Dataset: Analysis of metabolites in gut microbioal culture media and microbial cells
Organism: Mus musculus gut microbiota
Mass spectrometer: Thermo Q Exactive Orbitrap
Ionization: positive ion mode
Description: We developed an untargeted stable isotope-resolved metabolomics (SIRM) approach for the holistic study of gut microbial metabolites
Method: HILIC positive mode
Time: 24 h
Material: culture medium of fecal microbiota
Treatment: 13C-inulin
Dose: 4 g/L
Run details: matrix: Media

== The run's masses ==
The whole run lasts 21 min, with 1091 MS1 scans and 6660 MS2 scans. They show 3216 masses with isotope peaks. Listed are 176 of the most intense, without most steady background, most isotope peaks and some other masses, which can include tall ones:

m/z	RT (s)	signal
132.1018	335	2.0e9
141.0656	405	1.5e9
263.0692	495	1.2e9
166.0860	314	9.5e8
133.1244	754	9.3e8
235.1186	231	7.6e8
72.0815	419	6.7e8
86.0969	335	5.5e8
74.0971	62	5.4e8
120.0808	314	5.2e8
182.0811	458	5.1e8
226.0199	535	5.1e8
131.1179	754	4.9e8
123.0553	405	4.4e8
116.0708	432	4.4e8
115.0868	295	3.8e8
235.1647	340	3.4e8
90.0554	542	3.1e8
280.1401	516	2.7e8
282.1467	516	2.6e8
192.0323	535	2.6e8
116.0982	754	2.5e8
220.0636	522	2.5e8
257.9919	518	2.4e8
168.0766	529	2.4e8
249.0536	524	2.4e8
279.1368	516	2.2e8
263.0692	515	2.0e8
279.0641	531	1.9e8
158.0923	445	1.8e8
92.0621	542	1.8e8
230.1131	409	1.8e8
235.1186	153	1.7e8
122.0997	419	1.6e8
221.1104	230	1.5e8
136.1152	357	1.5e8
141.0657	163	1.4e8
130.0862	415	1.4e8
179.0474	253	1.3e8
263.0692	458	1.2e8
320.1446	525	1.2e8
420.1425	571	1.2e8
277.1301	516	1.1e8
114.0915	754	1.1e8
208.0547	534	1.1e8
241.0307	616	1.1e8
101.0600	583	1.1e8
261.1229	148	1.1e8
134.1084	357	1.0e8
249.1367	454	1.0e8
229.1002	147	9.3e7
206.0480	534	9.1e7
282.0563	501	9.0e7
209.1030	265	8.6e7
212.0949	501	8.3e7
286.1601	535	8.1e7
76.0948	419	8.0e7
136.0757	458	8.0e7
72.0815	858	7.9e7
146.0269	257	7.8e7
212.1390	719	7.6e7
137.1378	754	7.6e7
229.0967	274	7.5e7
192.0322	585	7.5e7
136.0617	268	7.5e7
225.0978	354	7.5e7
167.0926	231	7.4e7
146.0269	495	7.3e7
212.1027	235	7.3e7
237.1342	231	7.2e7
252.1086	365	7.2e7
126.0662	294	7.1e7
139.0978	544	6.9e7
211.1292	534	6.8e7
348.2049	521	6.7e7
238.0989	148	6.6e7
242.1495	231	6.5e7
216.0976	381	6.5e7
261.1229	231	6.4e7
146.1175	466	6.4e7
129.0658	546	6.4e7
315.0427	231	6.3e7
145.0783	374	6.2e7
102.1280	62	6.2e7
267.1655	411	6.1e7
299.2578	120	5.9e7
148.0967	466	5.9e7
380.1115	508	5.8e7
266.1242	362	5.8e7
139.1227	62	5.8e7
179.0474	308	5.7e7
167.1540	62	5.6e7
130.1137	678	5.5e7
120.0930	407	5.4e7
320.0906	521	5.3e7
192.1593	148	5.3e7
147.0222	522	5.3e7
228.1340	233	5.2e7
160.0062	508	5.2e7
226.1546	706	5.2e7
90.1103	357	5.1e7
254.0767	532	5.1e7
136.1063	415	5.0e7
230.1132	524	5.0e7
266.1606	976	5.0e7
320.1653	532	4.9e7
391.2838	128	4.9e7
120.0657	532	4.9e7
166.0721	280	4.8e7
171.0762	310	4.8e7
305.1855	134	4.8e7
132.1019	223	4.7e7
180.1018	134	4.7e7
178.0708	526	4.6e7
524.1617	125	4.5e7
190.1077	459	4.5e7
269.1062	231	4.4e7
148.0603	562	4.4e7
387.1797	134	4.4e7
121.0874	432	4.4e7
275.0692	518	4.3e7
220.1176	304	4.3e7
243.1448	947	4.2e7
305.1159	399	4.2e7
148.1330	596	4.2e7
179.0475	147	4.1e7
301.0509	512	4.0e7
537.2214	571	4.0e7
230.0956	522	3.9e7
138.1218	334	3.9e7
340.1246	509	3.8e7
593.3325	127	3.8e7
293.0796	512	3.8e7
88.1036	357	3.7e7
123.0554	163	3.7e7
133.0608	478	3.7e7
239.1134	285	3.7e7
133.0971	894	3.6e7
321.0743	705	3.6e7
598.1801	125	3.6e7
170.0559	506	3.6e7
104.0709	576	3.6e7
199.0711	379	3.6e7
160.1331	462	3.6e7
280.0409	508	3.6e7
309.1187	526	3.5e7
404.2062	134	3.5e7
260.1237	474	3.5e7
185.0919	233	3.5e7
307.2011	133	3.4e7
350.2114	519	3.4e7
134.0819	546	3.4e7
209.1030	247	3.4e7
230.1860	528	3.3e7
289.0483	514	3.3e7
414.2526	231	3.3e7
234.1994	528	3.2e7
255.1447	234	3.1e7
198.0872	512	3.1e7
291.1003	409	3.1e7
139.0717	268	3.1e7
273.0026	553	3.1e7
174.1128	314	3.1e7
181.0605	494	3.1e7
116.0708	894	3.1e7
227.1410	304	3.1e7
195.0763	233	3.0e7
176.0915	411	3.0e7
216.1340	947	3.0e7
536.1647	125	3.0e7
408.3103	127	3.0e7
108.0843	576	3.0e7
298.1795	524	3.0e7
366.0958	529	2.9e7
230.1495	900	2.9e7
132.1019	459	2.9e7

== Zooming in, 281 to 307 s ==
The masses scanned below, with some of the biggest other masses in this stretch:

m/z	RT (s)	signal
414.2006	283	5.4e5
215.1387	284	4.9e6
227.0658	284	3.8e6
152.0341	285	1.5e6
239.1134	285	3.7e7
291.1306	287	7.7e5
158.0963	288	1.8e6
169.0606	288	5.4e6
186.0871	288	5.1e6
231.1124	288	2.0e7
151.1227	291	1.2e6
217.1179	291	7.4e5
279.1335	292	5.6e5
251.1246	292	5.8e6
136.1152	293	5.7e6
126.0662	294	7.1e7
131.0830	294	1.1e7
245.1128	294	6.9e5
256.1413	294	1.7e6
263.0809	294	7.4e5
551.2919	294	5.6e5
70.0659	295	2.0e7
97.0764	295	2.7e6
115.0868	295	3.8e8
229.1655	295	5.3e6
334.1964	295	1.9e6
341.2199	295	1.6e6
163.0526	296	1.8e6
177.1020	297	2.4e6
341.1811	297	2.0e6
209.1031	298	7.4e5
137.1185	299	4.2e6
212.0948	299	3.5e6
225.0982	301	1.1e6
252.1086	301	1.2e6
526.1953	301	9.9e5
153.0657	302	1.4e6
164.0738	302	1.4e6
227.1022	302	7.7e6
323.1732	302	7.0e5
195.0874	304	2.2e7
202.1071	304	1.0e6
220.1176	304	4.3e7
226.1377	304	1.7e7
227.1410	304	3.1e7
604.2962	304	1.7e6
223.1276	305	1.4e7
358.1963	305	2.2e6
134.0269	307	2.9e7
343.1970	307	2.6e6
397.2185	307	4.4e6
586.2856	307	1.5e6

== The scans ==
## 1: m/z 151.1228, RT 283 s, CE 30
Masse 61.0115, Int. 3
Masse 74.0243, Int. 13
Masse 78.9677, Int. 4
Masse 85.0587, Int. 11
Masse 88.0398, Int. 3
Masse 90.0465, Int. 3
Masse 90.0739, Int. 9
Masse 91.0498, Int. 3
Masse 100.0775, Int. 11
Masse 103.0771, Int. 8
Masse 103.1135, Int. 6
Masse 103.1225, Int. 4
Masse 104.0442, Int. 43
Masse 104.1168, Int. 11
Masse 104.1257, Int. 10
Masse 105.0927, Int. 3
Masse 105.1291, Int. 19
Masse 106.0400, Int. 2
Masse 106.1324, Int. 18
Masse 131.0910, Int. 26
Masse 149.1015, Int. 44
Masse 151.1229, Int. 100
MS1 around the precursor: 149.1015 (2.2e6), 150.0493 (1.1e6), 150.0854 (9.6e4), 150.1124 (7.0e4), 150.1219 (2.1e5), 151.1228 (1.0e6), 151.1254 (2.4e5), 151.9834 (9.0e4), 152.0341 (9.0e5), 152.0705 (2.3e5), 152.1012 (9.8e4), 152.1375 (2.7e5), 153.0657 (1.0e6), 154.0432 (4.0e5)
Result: Unknown.

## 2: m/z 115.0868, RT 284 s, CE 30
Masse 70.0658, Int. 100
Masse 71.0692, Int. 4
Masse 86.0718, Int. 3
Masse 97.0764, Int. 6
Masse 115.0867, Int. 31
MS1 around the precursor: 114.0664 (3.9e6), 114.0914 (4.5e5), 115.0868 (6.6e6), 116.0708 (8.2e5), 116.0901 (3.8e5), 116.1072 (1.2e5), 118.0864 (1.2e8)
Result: Composition C5H11N2O+; not identified further. Estimated probability 1.00. Likely class: Carboxylic acids and derivatives.
Possible structures (probability):
- 3-aminopiperidin-2-one, NC1CCCNC1=O as [M+H]+ 0.18
- Ornithine, NCCCC(N)C(=O)O as [M+H-H2O]+ 0.18
- prolinamide, NC(=O)C1CCCN1 as [M+H]+ 0.07
- something else 0.57
Peak formulas, by exact mass:
- 70.0658 = C4H8N+ (loss of CH3NO)
- 97.0764 = C5H9N2+ (loss of H2O)
- 115.0867 = C5H11N2O+ (precursor)

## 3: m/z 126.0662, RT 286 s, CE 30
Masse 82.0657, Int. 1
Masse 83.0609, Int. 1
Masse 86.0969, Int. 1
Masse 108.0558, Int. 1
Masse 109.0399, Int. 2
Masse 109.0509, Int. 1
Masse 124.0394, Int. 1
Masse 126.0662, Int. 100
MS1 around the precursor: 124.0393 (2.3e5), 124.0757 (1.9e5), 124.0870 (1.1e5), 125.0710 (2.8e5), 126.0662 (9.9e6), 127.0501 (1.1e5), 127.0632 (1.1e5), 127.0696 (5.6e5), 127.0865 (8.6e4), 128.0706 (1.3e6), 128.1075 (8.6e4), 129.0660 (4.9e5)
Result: Composition C5H8N3O+; not identified further. Estimated probability 1.00.
Peak formulas, by exact mass:
- 83.0609 = C4H7N2+ (loss of HNCO)
- 108.0558 = C5H6N3+ (loss of H2O)
- 109.0399 = C5H5N2O+ (loss of NH3)
- 126.0662 = C5H8N3O+ (precursor)

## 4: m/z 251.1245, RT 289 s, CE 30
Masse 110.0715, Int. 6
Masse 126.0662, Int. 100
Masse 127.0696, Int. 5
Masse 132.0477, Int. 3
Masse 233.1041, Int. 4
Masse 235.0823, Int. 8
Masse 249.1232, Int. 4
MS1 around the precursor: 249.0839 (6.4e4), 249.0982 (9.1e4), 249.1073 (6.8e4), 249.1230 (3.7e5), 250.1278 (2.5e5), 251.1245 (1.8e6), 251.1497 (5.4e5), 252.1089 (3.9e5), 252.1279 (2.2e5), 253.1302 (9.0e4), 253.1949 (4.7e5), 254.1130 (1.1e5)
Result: Tentatively 5-methylcytosine, Cc1cnc(=O)[nH]c1N or a related isomer (C5H7N3O, [2M+H]+). Another ion of the same compound would help confirm this. Estimated probability 0.52.
Peak formulas, by exact mass:
- 110.0715 = C5H8N3+ (loss of C5H7N3O2)
- 126.0662 = C5H8N3O+ (loss of C5H7N3O)

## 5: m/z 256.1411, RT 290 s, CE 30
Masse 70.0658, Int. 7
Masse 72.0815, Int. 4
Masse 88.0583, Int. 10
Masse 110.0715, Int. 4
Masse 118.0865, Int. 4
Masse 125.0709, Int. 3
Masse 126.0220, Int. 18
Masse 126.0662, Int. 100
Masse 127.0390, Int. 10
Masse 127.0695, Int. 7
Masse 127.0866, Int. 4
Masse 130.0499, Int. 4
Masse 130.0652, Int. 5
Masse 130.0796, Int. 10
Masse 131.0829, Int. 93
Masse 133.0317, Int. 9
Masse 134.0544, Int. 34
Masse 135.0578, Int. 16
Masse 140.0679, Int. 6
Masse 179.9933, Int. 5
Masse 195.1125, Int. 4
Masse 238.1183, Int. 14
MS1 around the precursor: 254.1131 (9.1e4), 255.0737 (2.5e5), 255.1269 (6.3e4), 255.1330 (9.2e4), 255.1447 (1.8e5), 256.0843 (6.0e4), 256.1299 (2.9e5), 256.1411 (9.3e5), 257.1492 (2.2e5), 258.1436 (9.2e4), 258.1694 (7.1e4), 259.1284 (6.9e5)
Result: By mass alone: 126.0662 C5H8N3O+, 70.0658 C4H8N+.

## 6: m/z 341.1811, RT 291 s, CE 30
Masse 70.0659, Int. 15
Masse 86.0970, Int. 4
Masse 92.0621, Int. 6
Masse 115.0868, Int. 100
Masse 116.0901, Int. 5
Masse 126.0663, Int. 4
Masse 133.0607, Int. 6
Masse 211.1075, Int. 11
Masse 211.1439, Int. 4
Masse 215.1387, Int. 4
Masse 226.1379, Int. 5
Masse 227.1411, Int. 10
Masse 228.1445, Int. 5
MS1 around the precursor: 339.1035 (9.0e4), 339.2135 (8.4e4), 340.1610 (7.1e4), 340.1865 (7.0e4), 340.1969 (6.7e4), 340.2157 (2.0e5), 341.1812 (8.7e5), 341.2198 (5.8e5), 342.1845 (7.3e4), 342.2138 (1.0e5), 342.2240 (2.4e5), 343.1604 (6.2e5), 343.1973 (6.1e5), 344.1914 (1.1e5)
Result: Best ion formula, uncertain: C15H25N4O5+. The call may need more than this one scan. Estimated probability 0.60.
Possible structures for C15H24N4O5 [M+H]+ (probability):
- CC(NC(=O)C1CCCN1)C(=O)NCC(=O)N1CCCC1C(=O)O (in silico) 0.12
- something else 0.88
Peak formulas, by exact mass:
- 70.0659 = C4H8N+
- 115.0868 = C5H11N2O+
- 133.0607 = C4H9N2O3+
- 211.1075 = C10H15N2O3+ (loss of C5H10N2O2)
- 211.1439 = C11H19N2O2+ (loss of C4H6N2O3)
- 227.1411 = C14H17N3+•

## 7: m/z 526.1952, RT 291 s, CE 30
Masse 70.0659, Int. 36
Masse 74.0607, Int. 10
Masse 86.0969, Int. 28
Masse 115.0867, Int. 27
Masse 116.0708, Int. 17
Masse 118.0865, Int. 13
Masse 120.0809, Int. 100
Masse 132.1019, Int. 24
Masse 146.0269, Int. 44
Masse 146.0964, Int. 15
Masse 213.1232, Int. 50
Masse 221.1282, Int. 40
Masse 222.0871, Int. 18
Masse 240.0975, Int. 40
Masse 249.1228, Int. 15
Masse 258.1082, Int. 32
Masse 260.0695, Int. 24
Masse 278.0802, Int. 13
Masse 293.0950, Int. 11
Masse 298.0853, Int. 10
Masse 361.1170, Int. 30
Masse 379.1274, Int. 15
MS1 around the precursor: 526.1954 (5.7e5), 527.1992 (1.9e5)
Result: By mass alone: 146.0964 C10H12N+, 132.1019 C6H14NO2+, 120.0809 C8H10N+, 118.0865 C5H12NO2+, 116.0708 C5H10NO2+, 115.0867 C5H11N2O+, 86.0969 C5H12N+, 74.0607 C3H8NO+, 70.0659 C4H8N+.

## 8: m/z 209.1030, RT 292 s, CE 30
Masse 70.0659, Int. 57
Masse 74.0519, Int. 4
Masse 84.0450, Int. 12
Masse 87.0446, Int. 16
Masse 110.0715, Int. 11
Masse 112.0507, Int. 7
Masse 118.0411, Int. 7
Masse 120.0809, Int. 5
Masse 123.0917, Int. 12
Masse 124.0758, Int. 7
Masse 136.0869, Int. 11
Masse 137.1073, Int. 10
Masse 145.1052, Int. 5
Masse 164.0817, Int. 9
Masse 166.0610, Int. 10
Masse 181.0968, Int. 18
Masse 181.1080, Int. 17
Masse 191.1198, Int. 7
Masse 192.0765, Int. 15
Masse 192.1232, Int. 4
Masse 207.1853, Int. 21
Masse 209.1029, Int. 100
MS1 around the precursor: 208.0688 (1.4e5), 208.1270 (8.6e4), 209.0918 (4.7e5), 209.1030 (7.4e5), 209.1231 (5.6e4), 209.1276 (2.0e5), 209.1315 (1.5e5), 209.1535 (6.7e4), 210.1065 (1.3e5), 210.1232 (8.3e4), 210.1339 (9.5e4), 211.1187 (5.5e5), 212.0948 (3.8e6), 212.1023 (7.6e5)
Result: Ion C9H13N4O2+, likely [M+H]+ of C9H12N4O2; structure open. Estimated probability 0.81. The spectrum may be mixed.
Peak formulas, by exact mass:
- 70.0659 = C4H8N+ (loss of C5H5N3O2)
- 84.0450 = C4H6NO+ (loss of C5H7N3O)
- 87.0446 = C4H7O2+ (loss of C5H6N4)
- 110.0715 = C5H8N3+ (loss of C4H5NO2)
- 112.0507 = C4H6N3O+ (loss of C5H7NO)
- 120.0809 = C8H10N+ (loss of CH3N3O2)
- 123.0917 = C7H11N2+ (loss of C2H2N2O2)
- 124.0758 = C7H10NO+ (loss of C2H3N3O)
- 136.0869 = C7H10N3+ (loss of C2H3NO2)
- 137.1073 = C8H13N2+ (loss of CN2O2)
- 164.0817 = C8H10N3O+ (loss of CH3NO)
- 166.0610 = C7H8N3O2+ (loss of C2H5N)
- 181.1080 = C8H13N4O+ (loss of CO)
- 192.0765 = C9H10N3O2+ (loss of NH3)
- 209.1029 = C9H13N4O2+ (precursor)

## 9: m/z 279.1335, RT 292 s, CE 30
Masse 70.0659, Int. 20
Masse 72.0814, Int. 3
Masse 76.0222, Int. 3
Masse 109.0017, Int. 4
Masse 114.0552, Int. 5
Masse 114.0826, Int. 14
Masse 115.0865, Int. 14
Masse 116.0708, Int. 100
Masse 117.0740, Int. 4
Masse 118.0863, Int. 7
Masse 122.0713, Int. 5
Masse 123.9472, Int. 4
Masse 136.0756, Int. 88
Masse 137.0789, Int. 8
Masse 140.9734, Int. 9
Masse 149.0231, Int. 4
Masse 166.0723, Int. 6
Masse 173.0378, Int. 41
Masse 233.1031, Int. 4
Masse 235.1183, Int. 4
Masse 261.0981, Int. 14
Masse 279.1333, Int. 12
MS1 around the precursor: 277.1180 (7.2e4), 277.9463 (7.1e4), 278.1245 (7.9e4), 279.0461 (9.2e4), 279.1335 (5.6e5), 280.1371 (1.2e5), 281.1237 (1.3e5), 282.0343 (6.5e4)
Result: [M+H]+ of C14H18N2O4; probably tyrosyl-proline, NC(Cc1ccc(O)cc1)C(=O)N1CCCC1C(=O)O or a near isomer. Estimated probability 0.74. Likely class: Carboxylic acids and derivatives.
Peak formulas, by exact mass:
- 70.0659 = C4H8N+
- 114.0552 = C5H8NO2+ (loss of C9H11NO2)
- 115.0865 = C5H11N2O+ (loss of C9H8O3)
- 116.0708 = C5H10NO2+ (loss of C9H9NO2)
- 118.0863 = C5H12NO2+ (loss of C9H7NO2)
- 136.0756 = C8H10NO+ (loss of C6H9NO3)
- 279.1333 = C14H19N2O4+ (precursor)

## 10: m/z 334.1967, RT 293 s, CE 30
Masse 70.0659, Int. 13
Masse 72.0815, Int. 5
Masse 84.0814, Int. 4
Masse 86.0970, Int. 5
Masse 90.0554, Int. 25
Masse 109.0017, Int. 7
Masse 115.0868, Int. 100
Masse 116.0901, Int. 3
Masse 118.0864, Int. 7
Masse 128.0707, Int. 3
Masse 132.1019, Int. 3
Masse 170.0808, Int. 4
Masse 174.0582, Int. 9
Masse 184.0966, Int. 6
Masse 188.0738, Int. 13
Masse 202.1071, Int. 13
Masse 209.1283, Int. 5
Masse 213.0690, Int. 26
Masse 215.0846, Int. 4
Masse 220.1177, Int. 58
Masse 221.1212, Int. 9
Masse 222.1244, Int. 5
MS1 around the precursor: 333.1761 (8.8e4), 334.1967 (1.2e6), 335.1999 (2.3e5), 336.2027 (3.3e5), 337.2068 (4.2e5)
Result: By mass alone: 118.0864 C5H12NO2+, 115.0868 C5H11N2O+, 90.0554 C3H8NO2+, 86.0970 C5H12N+, 70.0659 C4H8N+. Candidate ion formulas, none certain: C14H28N3O6+, score 0.41.

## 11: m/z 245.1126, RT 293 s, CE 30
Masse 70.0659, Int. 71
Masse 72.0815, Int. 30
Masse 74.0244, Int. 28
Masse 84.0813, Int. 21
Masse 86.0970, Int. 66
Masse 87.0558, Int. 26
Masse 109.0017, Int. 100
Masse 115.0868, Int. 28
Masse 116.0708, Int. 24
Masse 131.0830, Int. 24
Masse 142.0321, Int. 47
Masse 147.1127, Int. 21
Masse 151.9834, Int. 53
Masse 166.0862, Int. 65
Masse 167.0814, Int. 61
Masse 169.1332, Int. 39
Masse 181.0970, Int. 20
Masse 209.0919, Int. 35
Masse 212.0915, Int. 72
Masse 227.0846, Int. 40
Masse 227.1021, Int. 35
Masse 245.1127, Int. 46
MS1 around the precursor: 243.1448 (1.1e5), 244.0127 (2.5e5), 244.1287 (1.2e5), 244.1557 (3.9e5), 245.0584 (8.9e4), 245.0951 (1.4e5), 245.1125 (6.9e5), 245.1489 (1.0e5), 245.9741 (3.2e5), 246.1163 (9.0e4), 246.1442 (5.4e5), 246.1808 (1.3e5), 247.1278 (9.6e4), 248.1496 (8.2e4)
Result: Best ion formula, uncertain: C10H17N2O5+. Another ion of the same compound would help confirm this. Estimated probability 0.68.
Peak formulas, by exact mass:
- 70.0659 = C4H8N+ (loss of C6H9NO5)
- 72.0815 = C4H10N+ (loss of C6H7NO5)
- 74.0244 = C2H4NO2+ (loss of C8H13NO3)
- 84.0813 = C5H10N+ (loss of C5H7NO5)
- 86.0970 = C5H12N+ (loss of C5H5NO5)
- 87.0558 = C3H7N2O+ (loss of C7H10O4)
- 115.0868 = C5H11N2O+ (loss of C5H6O4)
- 116.0708 = C5H10NO2+ (loss of C5H7NO3)
- 147.1127 = C6H15N2O2+ (loss of C4H2O3)
- 166.0862 = C9H12NO2+ (loss of CH5NO3)
- 167.0814 = C8H11N2O2+ (loss of C2H6O3)
- 181.0970 = C9H13N2O2+ (loss of CH2O2 + H2O)
- 209.0919 = C10H13N2O3+ (loss of 2 H2O)
- 227.1021 = C10H15N2O4+ (loss of H2O)
- 245.1127 = C10H17N2O5+ (precursor)

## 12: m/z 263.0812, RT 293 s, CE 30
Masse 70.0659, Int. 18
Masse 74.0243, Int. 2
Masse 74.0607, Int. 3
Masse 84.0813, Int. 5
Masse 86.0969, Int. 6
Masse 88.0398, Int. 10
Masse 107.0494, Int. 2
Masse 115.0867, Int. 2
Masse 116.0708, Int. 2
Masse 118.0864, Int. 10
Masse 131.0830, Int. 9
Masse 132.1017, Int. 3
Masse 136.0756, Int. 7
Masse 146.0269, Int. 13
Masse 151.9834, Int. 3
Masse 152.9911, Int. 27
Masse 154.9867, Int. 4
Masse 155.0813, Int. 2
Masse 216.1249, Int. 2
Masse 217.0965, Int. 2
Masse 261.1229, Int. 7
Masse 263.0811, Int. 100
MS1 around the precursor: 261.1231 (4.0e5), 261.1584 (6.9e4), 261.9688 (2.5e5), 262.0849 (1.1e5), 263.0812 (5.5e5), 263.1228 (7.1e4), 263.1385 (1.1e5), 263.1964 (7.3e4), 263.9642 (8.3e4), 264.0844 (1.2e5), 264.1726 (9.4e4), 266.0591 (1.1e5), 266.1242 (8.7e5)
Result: By mass alone: 136.0756 C8H10NO+, 118.0864 C5H12NO2+, 116.0708 C5H10NO2+, 115.0867 C5H11N2O+, 107.0494 C7H7O+, 88.0398 C3H6NO2+, 86.0969 C5H12N+, 84.0813 C5H10N+, 74.0607 C3H8NO+, 74.0243 C2H4NO2+, 70.0659 C4H8N+.

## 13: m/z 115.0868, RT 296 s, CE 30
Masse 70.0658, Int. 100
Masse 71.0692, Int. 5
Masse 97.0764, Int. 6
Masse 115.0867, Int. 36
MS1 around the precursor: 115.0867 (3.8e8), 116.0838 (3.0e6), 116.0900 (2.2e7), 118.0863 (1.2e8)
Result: Composition C5H11N2O+; not identified further. Estimated probability 1.00. Likely class: Carboxylic acids and derivatives.
Possible structures (probability):
- 3-aminopiperidin-2-one, NC1CCCNC1=O as [M+H]+ 0.29
- Ornithine, NCCCC(N)C(=O)O as [M+H-H2O]+ 0.16
- prolinamide, NC(=O)C1CCCN1 as [M+H]+ 0.04
- something else 0.51
Peak formulas, by exact mass:
- 70.0658 = C4H8N+ (loss of CH3NO)
- 97.0764 = C5H9N2+ (loss of H2O)
- 115.0867 = C5H11N2O+ (precursor)

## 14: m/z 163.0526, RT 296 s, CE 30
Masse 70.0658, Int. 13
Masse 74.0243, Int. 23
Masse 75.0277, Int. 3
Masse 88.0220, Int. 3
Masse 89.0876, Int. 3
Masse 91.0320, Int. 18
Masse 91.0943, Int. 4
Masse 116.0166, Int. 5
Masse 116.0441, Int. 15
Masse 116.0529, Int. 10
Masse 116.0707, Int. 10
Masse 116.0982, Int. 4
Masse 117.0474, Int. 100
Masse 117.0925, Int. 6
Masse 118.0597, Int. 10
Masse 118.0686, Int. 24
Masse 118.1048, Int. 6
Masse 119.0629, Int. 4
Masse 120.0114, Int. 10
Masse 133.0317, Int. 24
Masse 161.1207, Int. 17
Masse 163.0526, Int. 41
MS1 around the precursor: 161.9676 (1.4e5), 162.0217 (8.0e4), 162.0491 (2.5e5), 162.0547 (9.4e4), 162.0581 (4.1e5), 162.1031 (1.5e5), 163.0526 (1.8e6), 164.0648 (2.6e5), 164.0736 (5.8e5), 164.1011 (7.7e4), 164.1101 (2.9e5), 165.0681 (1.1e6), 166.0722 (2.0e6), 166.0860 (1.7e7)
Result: Neutral losses: CH2O2 to 117.0474. By mass alone: 116.0707 C5H10NO2+, 74.0243 C2H4NO2+, 70.0658 C4H8N+.

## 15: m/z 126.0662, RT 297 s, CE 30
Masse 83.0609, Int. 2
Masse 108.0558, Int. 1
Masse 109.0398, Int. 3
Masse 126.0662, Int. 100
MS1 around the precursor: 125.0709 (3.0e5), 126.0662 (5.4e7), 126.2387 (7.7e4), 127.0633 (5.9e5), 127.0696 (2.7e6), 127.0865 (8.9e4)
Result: Elutes with scan 4, and the two masses fit one molecule, C5H7N3O, as [2M+H]+ there and [M+H]+ here. Tentatively 5-methylcytosine, Cc1cnc(=O)[nH]c1N (C5H7N3O, [M+H]+). Estimated probability 0.52.
Possible structures for C5H7N3O [M+H]+ (probability):
- 5-methylcytosine, Cc1cnc(=O)[nH]c1N 0.52
- 1-Methylcytosine, Cn1ccc(N)nc1=O 0.04
- something else 0.44
Peak formulas, by exact mass:
- 83.0609 = C4H7N2+ (loss of HNCO)
- 108.0558 = C5H6N3+ (loss of H2O)
- 109.0398 = C5H5N2O+ (loss of NH3)
- 126.0662 = C5H8N3O+ (precursor)

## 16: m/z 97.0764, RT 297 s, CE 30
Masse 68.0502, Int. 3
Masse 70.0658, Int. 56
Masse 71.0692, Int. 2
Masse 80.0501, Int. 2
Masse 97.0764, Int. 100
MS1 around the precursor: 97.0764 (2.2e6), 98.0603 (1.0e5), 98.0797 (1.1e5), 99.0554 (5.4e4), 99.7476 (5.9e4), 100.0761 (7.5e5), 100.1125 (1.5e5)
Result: This mass peaks at the same time as that of scan 2, and the two masses fit one molecule, C5H10N2O, as [M+H]+ there and [M+H-H2O]+ here. So this ion is probably C5H9N2+.
Possible structures for C5H8N2 [M+H]+ (probability):
- 5-ethyl-1H-imidazole, CCc1cnc[nH]1 0.07
- 4,5-dimethyl-1H-imidazole, Cc1nc[nH]c1C 0.04
- something else 0.89
Peak formulas, by exact mass:
- 68.0502 = C4H6N+ (loss of CH3N)
- 70.0658 = C4H8N+ (loss of HCN)
- 97.0764 = C5H9N2+ (precursor)

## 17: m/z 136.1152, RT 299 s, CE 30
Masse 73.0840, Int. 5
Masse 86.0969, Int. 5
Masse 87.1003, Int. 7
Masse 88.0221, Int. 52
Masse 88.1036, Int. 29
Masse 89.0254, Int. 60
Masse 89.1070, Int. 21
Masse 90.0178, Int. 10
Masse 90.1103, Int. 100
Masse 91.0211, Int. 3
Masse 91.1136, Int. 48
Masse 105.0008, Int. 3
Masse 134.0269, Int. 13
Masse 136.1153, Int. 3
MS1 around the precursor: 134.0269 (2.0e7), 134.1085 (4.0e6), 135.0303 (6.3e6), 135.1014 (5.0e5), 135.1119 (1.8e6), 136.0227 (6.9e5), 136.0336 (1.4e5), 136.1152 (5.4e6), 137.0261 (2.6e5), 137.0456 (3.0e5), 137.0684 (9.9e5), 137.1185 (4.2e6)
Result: Neutral losses: CH2O2 to 90.1103.

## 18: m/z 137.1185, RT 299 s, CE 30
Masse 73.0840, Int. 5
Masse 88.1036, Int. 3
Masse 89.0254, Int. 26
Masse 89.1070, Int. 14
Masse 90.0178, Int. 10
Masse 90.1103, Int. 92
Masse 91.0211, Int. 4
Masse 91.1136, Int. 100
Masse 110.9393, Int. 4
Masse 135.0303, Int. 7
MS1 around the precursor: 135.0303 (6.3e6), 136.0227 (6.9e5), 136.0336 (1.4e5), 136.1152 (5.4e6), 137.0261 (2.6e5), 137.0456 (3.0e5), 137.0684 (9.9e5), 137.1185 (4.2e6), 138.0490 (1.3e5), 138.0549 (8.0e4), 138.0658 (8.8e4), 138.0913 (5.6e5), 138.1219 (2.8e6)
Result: Neutral losses: CH2O2 to 91.1136.

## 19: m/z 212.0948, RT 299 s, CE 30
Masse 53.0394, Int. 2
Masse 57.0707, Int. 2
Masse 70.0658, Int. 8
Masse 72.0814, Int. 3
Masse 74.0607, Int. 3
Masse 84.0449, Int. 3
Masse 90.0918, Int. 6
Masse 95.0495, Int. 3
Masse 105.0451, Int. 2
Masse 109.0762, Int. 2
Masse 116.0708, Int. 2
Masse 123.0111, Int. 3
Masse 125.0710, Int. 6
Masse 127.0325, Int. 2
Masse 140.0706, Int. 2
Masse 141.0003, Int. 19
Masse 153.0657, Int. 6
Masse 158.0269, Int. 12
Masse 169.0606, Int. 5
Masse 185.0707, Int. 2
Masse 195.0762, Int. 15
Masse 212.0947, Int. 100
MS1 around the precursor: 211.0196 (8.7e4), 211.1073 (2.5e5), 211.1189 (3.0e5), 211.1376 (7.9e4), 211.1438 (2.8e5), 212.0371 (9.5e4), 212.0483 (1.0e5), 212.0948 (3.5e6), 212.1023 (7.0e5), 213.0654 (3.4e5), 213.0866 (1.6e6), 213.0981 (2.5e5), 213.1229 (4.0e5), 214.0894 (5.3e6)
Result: Best ion formula, uncertain: C7H18NO4S+. The call may need more than this one scan.

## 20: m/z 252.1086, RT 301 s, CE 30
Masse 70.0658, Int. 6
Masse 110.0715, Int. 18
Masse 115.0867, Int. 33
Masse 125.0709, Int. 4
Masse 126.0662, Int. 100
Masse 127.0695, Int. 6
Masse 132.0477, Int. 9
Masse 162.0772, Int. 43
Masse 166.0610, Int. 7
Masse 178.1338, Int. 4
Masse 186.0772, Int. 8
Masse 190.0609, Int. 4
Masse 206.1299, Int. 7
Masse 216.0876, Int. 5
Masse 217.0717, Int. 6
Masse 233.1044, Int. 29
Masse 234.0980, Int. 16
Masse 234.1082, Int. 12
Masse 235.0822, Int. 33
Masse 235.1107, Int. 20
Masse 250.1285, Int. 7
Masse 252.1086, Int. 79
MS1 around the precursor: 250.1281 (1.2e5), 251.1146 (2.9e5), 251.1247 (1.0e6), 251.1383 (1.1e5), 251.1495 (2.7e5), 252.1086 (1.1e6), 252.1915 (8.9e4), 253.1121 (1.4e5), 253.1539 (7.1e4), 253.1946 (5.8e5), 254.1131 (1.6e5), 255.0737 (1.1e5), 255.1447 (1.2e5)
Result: Ion C10H14N5O3+, likely [M+H]+ of C10H13N5O3; structure open. Estimated probability 0.76.
Peak formulas, by exact mass:
- 70.0658 = C4H8N+ (loss of C6H6N4O3)
- 110.0715 = C5H8N3+ (loss of C5H6N2O3)
- 115.0867 = C5H11N2O+ (loss of C5H3N3O2)
- 125.0709 = C6H9N2O+ (loss of C4H5N3O2)
- 126.0662 = C5H8N3O+ (loss of C5H6N2O2)
- 162.0772 = C7H8N5+ (loss of C3H6O3)
- 166.0610 = C7H8N3O2+ (loss of C3H6N2O)
- 186.0772 = C9H8N5+
- 190.0609 = C9H8N3O2+ (loss of CH6N2O)
- 216.0876 = C10H10N5O+ (loss of 2 H2O)
- 217.0717 = C10H9N4O2+ (loss of H2O + NH3)
- 234.0980 = C10H12N5O2+ (loss of H2O)
- 235.0822 = C10H11N4O3+ (loss of NH3)
- 252.1086 = C10H14N5O3+ (precursor)

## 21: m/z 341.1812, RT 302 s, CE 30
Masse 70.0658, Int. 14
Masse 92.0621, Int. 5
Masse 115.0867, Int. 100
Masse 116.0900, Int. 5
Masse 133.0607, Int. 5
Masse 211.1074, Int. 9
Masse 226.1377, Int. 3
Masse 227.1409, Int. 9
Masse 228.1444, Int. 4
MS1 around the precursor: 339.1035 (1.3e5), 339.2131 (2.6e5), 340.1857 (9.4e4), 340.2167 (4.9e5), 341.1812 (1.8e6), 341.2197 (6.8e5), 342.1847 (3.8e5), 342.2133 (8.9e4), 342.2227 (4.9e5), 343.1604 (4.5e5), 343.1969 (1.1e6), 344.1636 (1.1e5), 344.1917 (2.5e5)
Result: By mass alone: 115.0867 C5H11N2O+, 70.0658 C4H8N+. Candidate ion formulas, none certain: C15H25N4O5+, score 0.32.

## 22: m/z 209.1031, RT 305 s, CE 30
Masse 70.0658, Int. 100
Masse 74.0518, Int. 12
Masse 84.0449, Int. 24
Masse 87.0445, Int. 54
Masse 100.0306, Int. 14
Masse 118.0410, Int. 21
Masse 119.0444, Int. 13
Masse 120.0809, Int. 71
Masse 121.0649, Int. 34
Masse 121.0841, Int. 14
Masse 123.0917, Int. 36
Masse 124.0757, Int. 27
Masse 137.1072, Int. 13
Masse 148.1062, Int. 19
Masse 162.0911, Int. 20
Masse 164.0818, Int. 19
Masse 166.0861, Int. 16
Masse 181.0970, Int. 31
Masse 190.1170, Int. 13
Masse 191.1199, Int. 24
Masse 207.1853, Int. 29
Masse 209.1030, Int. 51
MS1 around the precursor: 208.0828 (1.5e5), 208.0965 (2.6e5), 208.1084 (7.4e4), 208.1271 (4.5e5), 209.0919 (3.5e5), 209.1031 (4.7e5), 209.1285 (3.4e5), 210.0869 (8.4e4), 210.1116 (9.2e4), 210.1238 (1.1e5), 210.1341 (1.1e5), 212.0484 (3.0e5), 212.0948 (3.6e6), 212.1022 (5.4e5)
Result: Ion C9H13N4O2+, likely [M+H]+ of C9H12N4O2; structure open. Estimated probability 0.81. The spectrum may be mixed.
Peak formulas, by exact mass:
- 70.0658 = C4H8N+ (loss of C5H5N3O2)
- 84.0449 = C4H6NO+ (loss of C5H7N3O)
- 87.0445 = C4H7O2+ (loss of C5H6N4)
- 118.0410 = C6H4N3+ (loss of C3H9NO2)
- 120.0809 = C8H10N+ (loss of CH3N3O2)
- 123.0917 = C7H11N2+ (loss of C2H2N2O2)
- 124.0757 = C7H10NO+ (loss of C2H3N3O)
- 137.1072 = C8H13N2+ (loss of CN2O2)
- 162.0911 = C8H10N4+•
- 164.0818 = C8H10N3O+ (loss of CH3NO)
- 209.1030 = C9H13N4O2+ (precursor)

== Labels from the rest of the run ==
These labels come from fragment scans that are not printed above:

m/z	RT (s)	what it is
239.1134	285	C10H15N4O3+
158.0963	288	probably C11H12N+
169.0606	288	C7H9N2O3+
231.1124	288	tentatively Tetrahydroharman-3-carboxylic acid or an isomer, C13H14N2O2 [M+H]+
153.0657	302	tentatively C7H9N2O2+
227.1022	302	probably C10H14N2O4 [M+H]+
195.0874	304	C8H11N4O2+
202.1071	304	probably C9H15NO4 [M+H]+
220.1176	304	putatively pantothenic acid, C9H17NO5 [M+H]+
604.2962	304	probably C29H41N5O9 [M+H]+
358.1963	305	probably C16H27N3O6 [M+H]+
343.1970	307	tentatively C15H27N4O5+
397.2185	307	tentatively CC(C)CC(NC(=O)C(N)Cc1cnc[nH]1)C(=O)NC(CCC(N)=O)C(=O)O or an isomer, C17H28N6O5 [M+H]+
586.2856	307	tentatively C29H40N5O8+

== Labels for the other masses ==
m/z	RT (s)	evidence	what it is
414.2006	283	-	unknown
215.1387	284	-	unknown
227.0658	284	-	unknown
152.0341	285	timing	probably [M+H-NH3]+ of the molecule that gives 169.0606 (C7H8N2O3)
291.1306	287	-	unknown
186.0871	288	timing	probably [M+NH4]+ of the molecule that gives 169.0606 (C7H8N2O3)
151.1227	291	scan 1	unknown
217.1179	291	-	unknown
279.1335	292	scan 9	likely tyrosyl-proline or an isomer, C14H18N2O4 [M+H]+
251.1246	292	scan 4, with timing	probably [2M+H]+ of the molecule that gives 126.0662 (tentatively 5-methylcytosine)
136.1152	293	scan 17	unknown
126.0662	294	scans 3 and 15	tentatively 5-methylcytosine, C5H7N3O [M+H]+
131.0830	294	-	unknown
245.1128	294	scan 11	tentatively C10H17N2O5+
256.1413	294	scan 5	unknown
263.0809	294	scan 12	unknown
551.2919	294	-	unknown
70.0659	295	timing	probably an in-source fragment of the molecule that gives 115.0868 (C5H10N2O)
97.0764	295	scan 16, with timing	probably [M+H-H2O]+ of the molecule that gives 115.0868 (C5H10N2O)
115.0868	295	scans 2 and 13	C5H11N2O+, which with 97.0764, 229.1655 and 70.0659 fits [M+H]+ of C5H10N2O
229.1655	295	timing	probably [2M+H]+ of the molecule that gives 115.0868 (C5H10N2O)
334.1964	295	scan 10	unknown
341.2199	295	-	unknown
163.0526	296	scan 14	unknown
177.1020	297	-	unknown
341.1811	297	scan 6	tentatively C15H25N4O5+
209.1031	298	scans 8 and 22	probably C9H12N4O2 [M+H]+ (the spectrum may be mixed)
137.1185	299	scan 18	unknown
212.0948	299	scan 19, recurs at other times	tentatively C7H18NO4S+ (perhaps background, or a peak's tail)
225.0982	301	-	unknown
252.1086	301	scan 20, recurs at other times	probably C10H13N5O3 [M+H]+ (perhaps background, or a peak's tail)
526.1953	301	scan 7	unknown
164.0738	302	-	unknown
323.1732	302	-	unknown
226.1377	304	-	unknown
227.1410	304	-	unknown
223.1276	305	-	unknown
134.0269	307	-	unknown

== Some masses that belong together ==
- At 288 s, 3 masses probably come from one molecule, C7H8N2O3: 169.0606 [M+H]+, 186.0871 [M+NH4]+ and 152.0341 [M+H-NH3]+.
- At 294 s, 2 masses probably come from one molecule, tentatively 5-methylcytosine (C5H7N3O): 126.0662 [M+H]+ and 251.1246 [2M+H]+.
- At 295 s, 4 masses probably come from one molecule, C5H10N2O: 115.0868 [M+H]+, 97.0764 [M+H-H2O]+, 229.1655 [2M+H]+ and 70.0659 fragment.